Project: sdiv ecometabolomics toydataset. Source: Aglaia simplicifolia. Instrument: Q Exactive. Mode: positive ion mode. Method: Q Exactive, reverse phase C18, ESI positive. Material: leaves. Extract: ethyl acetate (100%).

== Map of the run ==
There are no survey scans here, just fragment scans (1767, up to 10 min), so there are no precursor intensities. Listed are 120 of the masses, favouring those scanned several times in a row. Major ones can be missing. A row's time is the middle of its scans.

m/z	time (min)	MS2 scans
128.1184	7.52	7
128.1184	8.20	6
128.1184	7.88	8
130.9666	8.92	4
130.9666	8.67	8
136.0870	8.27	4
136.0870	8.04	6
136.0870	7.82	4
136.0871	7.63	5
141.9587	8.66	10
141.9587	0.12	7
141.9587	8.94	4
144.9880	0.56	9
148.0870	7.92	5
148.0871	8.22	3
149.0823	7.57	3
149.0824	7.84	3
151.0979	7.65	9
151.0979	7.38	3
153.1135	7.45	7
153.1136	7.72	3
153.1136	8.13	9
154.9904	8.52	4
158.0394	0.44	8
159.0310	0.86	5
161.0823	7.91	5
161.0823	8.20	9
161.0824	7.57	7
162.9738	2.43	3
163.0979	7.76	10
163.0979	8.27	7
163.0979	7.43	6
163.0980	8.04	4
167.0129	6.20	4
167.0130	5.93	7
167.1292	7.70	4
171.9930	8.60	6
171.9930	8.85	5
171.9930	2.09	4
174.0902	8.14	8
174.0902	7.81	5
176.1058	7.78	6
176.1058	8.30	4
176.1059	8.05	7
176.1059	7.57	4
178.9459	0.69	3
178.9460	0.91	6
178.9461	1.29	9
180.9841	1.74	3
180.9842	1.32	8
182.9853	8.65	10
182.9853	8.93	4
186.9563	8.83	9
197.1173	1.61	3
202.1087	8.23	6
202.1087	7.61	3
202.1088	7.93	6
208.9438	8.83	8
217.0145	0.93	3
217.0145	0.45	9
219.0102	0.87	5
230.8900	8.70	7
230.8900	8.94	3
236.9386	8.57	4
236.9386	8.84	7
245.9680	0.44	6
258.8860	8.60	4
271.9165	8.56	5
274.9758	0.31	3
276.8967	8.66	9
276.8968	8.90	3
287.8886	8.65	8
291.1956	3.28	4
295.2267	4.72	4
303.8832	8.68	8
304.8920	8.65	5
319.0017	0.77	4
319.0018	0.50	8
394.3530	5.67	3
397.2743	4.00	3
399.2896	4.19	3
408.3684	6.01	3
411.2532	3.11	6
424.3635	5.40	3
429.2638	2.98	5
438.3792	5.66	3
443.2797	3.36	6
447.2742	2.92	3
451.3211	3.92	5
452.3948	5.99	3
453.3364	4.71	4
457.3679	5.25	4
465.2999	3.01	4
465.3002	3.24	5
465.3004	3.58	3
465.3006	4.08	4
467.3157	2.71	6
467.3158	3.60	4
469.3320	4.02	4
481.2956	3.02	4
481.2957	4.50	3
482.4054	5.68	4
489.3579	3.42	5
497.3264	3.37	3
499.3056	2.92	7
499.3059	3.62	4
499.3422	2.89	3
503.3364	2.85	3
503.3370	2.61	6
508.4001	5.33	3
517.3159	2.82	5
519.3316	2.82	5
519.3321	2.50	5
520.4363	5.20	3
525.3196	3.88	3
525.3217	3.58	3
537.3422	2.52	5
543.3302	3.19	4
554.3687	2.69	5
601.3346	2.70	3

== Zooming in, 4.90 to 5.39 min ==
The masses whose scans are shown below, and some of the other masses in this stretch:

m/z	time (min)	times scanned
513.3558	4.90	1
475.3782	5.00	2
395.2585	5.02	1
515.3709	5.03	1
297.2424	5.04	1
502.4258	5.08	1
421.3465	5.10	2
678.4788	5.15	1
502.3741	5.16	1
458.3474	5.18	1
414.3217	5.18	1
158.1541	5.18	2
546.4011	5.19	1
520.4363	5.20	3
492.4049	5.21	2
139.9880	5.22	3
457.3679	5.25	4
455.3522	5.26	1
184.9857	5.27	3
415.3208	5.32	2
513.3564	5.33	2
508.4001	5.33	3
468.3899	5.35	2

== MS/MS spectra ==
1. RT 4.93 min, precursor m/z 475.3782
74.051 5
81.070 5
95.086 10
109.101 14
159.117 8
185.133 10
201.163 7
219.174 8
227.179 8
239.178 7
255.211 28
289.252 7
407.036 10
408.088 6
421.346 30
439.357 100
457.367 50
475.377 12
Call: The ion is C30H51O4+.
Assigned peaks:
- m/z 81.070 C6H9+
- m/z 95.086 C7H11+
- m/z 109.101 C8H13+
- m/z 159.117 C12H15+
- m/z 185.133 C14H17+
- m/z 201.163 C15H21+
- m/z 219.174 C15H23O+
- m/z 255.211 C19H27+
- m/z 439.357 C30H47O2+ loss of 2 H2O
- m/z 457.367 C30H49O3+ loss of H2O
- m/z 475.377 precursor

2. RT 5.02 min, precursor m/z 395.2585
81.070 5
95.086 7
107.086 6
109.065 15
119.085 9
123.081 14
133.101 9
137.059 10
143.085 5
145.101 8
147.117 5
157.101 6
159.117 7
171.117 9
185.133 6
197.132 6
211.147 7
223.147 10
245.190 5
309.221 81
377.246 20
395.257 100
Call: Best ion formula, uncertain: C26H35O3+.

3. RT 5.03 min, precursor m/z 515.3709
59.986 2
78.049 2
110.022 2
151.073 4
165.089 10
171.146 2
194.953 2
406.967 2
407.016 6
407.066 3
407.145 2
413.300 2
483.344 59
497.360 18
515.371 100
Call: Best ion formula, uncertain: C30H52NaO5+.
Assigned peaks:
- m/z 151.073 C7H12NaO2+
- m/z 165.089 C8H14NaO2+
- m/z 483.344 C29H48NaO4+ loss of CH4O
- m/z 497.360 C30H50NaO4+ loss of H2O
- m/z 515.371 precursor

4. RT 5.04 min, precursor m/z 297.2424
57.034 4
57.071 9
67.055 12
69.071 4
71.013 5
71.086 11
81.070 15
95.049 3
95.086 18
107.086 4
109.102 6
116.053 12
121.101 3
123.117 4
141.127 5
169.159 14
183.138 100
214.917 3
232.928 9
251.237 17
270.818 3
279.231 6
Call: The ion is C18H33O3+.
Assigned peaks:
- m/z 57.034 C3H5O+
- m/z 57.071 C4H9+
- m/z 67.055 C5H7+
- m/z 69.071 C5H9+
- m/z 71.013 C3H3O2+
- m/z 71.086 C5H11+
- m/z 81.070 C6H9+
- m/z 95.086 C7H11+
- m/z 109.102 C8H13+ loss of C10H20O3
- m/z 123.117 C9H15+ loss of C9H18O3
- m/z 141.127 C9H17O+ loss of C9H16O2
- m/z 169.159 C11H21O+ loss of C7H12O2
- m/z 183.138 C11H19O2+ loss of C7H14O
- m/z 251.237 C17H31O+ loss of CH2O2

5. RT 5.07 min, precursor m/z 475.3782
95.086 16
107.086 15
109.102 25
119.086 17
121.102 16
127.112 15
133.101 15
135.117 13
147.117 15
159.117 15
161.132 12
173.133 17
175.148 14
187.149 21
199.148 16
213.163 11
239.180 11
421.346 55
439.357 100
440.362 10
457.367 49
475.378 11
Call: Level 3: related to the [M+H-H2O]+ ion of cholic acid, CC(CCC(=O)O)C1CCC2C3C(O)CC4CC(O)CCC4(C)C3CC(O)C12C, with +C6H12 (+84.0939 Da). (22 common, 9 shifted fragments) Ion formula C30H51O4+. Treat the relationship as a lead only.
Assigned peaks:
- m/z 95.086 C7H11+
- m/z 107.086 C8H11+
- m/z 109.102 C8H13+
- m/z 119.086 C9H11+
- m/z 121.102 C9H13+
- m/z 135.117 C10H15+
- m/z 147.117 C11H15+
- m/z 159.117 C12H15+
- m/z 161.132 C12H17+
- m/z 173.133 C13H17+
- m/z 175.148 C13H19+
- m/z 187.149 C14H19+
- m/z 239.180 C18H23+
- m/z 421.346 C30H45O+ loss of 3 H2O
- m/z 439.357 C30H47O2+ loss of 2 H2O
- m/z 475.378 precursor

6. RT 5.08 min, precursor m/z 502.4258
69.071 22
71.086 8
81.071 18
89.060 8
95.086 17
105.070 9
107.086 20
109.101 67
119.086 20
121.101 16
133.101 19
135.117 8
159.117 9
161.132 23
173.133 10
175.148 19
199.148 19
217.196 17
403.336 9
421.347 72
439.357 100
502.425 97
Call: The ion is C32H56NO3+.
Assigned peaks:
- m/z 69.071 C5H9+
- m/z 71.086 C5H11+
- m/z 81.071 C6H9+
- m/z 95.086 C7H11+
- m/z 105.070 C8H9+
- m/z 107.086 C8H11+
- m/z 109.101 C8H13+
- m/z 119.086 C9H11+
- m/z 121.101 C9H13+
- m/z 135.117 C10H15+
- m/z 159.117 C12H15+
- m/z 161.132 C12H17+
- m/z 173.133 C13H17+
- m/z 175.148 C13H19+
- m/z 199.148 C15H19+
- m/z 217.196 C16H25+
- m/z 403.336 C30H43+
- m/z 421.347 C30H45O+
- m/z 439.357 C30H47O2+
- m/z 502.425 precursor

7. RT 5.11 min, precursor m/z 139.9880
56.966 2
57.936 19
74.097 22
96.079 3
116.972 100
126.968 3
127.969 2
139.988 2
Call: Reads as inorganic or metal-containing ion. This scan alone may not settle the call.

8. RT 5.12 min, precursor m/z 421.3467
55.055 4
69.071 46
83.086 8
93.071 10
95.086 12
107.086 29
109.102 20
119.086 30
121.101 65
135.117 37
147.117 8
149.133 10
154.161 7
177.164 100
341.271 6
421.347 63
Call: The ion is C30H45O+. Likely class: Prenol lipids.
Assigned peaks:
- m/z 55.055 C4H7+
- m/z 69.071 C5H9+
- m/z 83.086 C6H11+
- m/z 93.071 C7H9+
- m/z 95.086 C7H11+
- m/z 107.086 C8H11+
- m/z 109.102 C8H13+
- m/z 119.086 C9H11+
- m/z 121.101 C9H13+
- m/z 135.117 C10H15+
- m/z 147.117 C11H15+
- m/z 149.133 C11H17+
- m/z 177.164 C13H21+
- m/z 421.347 precursor

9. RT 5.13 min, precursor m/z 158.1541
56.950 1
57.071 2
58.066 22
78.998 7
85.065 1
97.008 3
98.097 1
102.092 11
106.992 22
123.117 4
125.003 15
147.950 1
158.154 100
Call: The ion is C9H20NO+. This scan alone may not settle the call.

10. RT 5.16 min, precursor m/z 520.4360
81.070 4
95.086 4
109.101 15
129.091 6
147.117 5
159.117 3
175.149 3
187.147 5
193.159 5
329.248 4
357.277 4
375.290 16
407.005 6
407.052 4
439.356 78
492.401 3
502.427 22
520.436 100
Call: The ion is C32H58NO4+.

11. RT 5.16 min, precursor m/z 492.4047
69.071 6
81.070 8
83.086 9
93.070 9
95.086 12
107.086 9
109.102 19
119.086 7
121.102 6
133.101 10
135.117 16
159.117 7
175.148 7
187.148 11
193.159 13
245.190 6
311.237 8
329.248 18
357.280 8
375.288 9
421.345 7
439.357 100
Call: Likely formula C30H50O4 ([M+NH4]+, ion C30H54NO4+).
Assigned peaks:
- m/z 69.071 C5H9+
- m/z 81.070 C6H9+
- m/z 83.086 C6H11+
- m/z 93.070 C7H9+
- m/z 95.086 C7H11+
- m/z 107.086 C8H11+
- m/z 109.102 C8H13+
- m/z 119.086 C9H11+
- m/z 121.102 C9H13+
- m/z 135.117 C10H15+
- m/z 159.117 C12H15+
- m/z 175.148 C13H19+
- m/z 187.148 C14H19+
- m/z 193.159 C13H21O+
- m/z 245.190 C17H25O+
- m/z 439.357 C30H47O2+ loss of 2 H2O + NH3

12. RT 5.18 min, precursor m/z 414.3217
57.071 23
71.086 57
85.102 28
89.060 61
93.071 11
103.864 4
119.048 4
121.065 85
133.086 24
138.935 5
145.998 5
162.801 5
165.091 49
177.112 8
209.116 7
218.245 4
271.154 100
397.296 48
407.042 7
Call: The ion is C23H44NO5+.
Assigned peaks:
- m/z 57.071 C4H9+
- m/z 71.086 C5H11+
- m/z 85.102 C6H13+
- m/z 93.071 C7H9+
- m/z 121.065 C8H9O+
- m/z 165.091 C10H13O2+
- m/z 271.154 C14H23O5+ loss of C9H21N
- m/z 397.296 C23H41O5+ loss of NH3

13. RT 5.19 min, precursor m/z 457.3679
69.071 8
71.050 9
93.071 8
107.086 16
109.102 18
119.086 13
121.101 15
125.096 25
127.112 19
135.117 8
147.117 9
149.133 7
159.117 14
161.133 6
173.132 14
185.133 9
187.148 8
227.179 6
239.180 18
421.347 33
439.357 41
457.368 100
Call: The ion is C30H49O3+.
Assigned peaks:
- m/z 69.071 C5H9+
- m/z 71.050 C4H7O+
- m/z 93.071 C7H9+
- m/z 107.086 C8H11+
- m/z 109.102 C8H13+
- m/z 119.086 C9H11+
- m/z 121.101 C9H13+
- m/z 125.096 C8H13O+
- m/z 127.112 C8H15O+
- m/z 135.117 C10H15+
- m/z 147.117 C11H15+
- m/z 149.133 C11H17+
- m/z 159.117 C12H15+
- m/z 161.133 C12H17+
- m/z 173.132 C13H17+
- m/z 185.133 C14H17+
- m/z 187.148 C14H19+
- m/z 239.180 C18H23+
- m/z 421.347 C30H45O+ loss of 2 H2O
- m/z 439.357 C30H47O2+ loss of H2O
- m/z 457.368 precursor

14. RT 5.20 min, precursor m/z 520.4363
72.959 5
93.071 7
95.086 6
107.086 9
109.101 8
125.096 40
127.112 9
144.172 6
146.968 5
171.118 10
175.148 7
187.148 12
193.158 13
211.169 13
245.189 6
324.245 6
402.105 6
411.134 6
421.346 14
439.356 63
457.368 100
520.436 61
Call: Likely formula C32H54O4 ([M+NH4]+, ion C32H58NO4+).
Assigned peaks:
- m/z 93.071 C7H9+
- m/z 95.086 C7H11+
- m/z 107.086 C8H11+
- m/z 109.101 C8H13+
- m/z 125.096 C8H13O+
- m/z 127.112 C8H15O+
- m/z 171.118 C13H15+
- m/z 175.148 C13H19+
- m/z 187.148 C14H19+
- m/z 193.158 C13H21O+
- m/z 211.169 C13H23O2+
- m/z 421.346 C30H45O+
- m/z 457.368 C30H49O3+
- m/z 520.436 precursor

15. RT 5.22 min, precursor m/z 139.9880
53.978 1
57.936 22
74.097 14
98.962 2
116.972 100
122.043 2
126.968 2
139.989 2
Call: Reads as inorganic or metal-containing ion. This scan alone may not settle the call.

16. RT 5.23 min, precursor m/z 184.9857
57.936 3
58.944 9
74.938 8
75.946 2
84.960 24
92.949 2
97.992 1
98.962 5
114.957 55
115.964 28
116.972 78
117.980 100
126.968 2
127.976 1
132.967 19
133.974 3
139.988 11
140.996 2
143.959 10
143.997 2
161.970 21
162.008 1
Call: Reads as inorganic or metal-containing ion.

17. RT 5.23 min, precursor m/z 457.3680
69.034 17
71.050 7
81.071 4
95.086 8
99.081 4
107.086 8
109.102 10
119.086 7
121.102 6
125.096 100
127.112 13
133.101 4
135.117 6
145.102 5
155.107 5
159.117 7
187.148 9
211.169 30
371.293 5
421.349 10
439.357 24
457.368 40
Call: The ion is C30H49O3+.
Assigned peaks:
- m/z 69.034 C4H5O+
- m/z 71.050 C4H7O+
- m/z 81.071 C6H9+
- m/z 95.086 C7H11+
- m/z 107.086 C8H11+
- m/z 109.102 C8H13+
- m/z 119.086 C9H11+
- m/z 121.102 C9H13+
- m/z 125.096 C8H13O+
- m/z 127.112 C8H15O+
- m/z 135.117 C10H15+
- m/z 145.102 C11H13+
- m/z 155.107 C9H15O2+
- m/z 159.117 C12H15+
- m/z 187.148 C14H19+
- m/z 211.169 C13H23O2+
- m/z 421.349 C30H45O+ loss of 2 H2O
- m/z 439.357 C30H47O2+ loss of H2O
- m/z 457.368 precursor

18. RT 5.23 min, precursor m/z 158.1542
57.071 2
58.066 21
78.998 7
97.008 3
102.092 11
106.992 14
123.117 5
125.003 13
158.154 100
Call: [M+H]+ of C9H19NO, probably 2,2,6,6-Tetramethyl-4-piperidinol, CC1(C)CC(O)CC(C)(C)N1. This scan alone may not settle the call.
Assigned peaks:
- m/z 57.071 C4H9+ loss of C5H11NO
- m/z 58.066 C3H8N+ loss of C6H12O
- m/z 102.092 C5H12NO+ loss of C4H8
- m/z 123.117 C9H15+ loss of H2O + NH3
- m/z 158.154 precursor
Chance of each structure for C9H19NO [M+H]+:
- 72% 2,2,6,6-Tetramethyl-4-piperidinol, CC1(C)CC(O)CC(C)(C)N1
- 28% other

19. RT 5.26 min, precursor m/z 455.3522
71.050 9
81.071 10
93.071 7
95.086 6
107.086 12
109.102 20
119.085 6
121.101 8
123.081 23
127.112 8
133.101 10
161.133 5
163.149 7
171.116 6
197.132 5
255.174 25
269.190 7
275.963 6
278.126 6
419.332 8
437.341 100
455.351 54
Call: The ion is C30H47O3+.

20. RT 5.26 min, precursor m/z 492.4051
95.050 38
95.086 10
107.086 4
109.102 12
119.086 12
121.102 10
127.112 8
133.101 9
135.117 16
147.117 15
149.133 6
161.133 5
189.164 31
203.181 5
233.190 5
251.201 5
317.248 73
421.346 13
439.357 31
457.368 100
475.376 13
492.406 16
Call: The ion is C30H54NO4+.
Assigned peaks:
- m/z 95.050 C6H7O+
- m/z 95.086 C7H11+
- m/z 107.086 C8H11+
- m/z 109.102 C8H13+
- m/z 119.086 C9H11+
- m/z 121.102 C9H13+
- m/z 127.112 C8H15O+
- m/z 135.117 C10H15+
- m/z 147.117 C11H15+
- m/z 149.133 C11H17+
- m/z 161.133 C12H17+
- m/z 189.164 C14H21+
- m/z 203.181 C15H23+
- m/z 233.190 C16H25O+
- m/z 251.201 C16H27O2+
- m/z 317.248 C21H33O2+ loss of C9H21NO2
- m/z 439.357 C30H47O2+ loss of 2 H2O + NH3
- m/z 457.368 C30H49O3+ loss of H2O + NH3
- m/z 492.406 precursor

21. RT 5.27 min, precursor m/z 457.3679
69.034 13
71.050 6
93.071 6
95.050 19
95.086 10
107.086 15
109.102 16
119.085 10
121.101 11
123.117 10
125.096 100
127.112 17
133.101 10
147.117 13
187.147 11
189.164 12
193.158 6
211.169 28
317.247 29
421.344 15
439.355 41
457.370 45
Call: The ion is C30H49O3+.
Assigned peaks:
- m/z 69.034 C4H5O+
- m/z 71.050 C4H7O+
- m/z 93.071 C7H9+
- m/z 95.050 C6H7O+
- m/z 95.086 C7H11+
- m/z 107.086 C8H11+
- m/z 109.102 C8H13+
- m/z 119.085 C9H11+
- m/z 121.101 C9H13+
- m/z 123.117 C9H15+
- m/z 125.096 C8H13O+
- m/z 127.112 C8H15O+
- m/z 147.117 C11H15+
- m/z 189.164 C14H21+
- m/z 211.169 C13H23O2+
- m/z 317.247 C21H33O2+ loss of C9H16O
- m/z 457.370 precursor

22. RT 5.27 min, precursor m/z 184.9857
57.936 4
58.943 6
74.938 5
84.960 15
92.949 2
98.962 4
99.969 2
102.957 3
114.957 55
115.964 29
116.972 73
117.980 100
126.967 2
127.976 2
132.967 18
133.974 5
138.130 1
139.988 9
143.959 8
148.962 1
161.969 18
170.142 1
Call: Reads as inorganic or metal-containing ion.

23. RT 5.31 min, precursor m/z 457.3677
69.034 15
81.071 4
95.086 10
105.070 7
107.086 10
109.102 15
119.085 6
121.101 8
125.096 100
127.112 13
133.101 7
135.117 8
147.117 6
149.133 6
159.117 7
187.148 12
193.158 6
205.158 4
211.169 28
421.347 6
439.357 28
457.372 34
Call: The ion is C30H49O3+.
Assigned peaks:
- m/z 69.034 C4H5O+
- m/z 95.086 C7H11+
- m/z 105.070 C8H9+
- m/z 107.086 C8H11+
- m/z 109.102 C8H13+
- m/z 119.085 C9H11+
- m/z 121.101 C9H13+
- m/z 125.096 C8H13O+
- m/z 127.112 C8H15O+
- m/z 135.117 C10H15+
- m/z 147.117 C11H15+
- m/z 149.133 C11H17+
- m/z 159.117 C12H15+
- m/z 187.148 C14H19+
- m/z 211.169 C13H23O2+
- m/z 421.347 C30H45O+ loss of 2 H2O
- m/z 439.357 C30H47O2+ loss of H2O
- m/z 457.372 precursor

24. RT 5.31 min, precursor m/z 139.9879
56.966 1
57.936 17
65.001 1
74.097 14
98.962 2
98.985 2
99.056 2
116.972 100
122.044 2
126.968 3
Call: Reads as inorganic or metal-containing ion. This scan alone may not settle the call.

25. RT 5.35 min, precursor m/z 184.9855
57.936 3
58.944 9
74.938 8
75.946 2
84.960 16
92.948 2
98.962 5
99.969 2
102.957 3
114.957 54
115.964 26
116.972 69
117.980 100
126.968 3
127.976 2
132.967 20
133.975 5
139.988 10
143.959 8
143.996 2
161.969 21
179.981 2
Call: Reads as inorganic or metal-containing ion.

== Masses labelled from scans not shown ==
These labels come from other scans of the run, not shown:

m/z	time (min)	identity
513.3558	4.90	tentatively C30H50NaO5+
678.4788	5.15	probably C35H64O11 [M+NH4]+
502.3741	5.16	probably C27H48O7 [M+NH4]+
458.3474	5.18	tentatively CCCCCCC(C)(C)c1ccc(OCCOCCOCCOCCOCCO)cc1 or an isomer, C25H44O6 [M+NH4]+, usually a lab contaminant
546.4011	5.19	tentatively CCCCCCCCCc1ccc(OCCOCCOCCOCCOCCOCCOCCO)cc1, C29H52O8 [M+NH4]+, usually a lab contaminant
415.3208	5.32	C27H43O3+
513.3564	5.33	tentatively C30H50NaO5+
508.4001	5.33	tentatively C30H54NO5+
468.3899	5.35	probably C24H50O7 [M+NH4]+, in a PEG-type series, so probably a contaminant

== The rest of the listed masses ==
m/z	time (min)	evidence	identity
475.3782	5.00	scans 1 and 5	C30H51O4+
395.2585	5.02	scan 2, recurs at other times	tentatively C26H35O3+ (perhaps background, or a peak's tail)
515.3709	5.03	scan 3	tentatively C30H52NaO5+
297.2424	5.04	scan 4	C18H33O3+
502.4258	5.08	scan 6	C32H56NO3+
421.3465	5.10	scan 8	C30H45O+
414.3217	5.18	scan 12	C23H44NO5+
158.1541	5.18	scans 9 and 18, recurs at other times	likely 2,2,6,6-Tetramethyl-4-piperidinol, C9H19NO [M+H]+, usually a lab contaminant (perhaps background, or a peak's tail)
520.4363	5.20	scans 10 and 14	probably C32H54O4 [M+NH4]+
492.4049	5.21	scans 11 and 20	probably C30H50O4 [M+NH4]+
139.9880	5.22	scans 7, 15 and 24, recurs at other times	probably an inorganic or metal-containing ion (perhaps background, or a peak's tail)
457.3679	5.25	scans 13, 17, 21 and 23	C30H49O3+
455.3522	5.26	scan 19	probably C30H47O3+
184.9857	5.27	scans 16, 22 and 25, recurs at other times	probably an inorganic or metal-containing ion (perhaps background, or a peak's tail)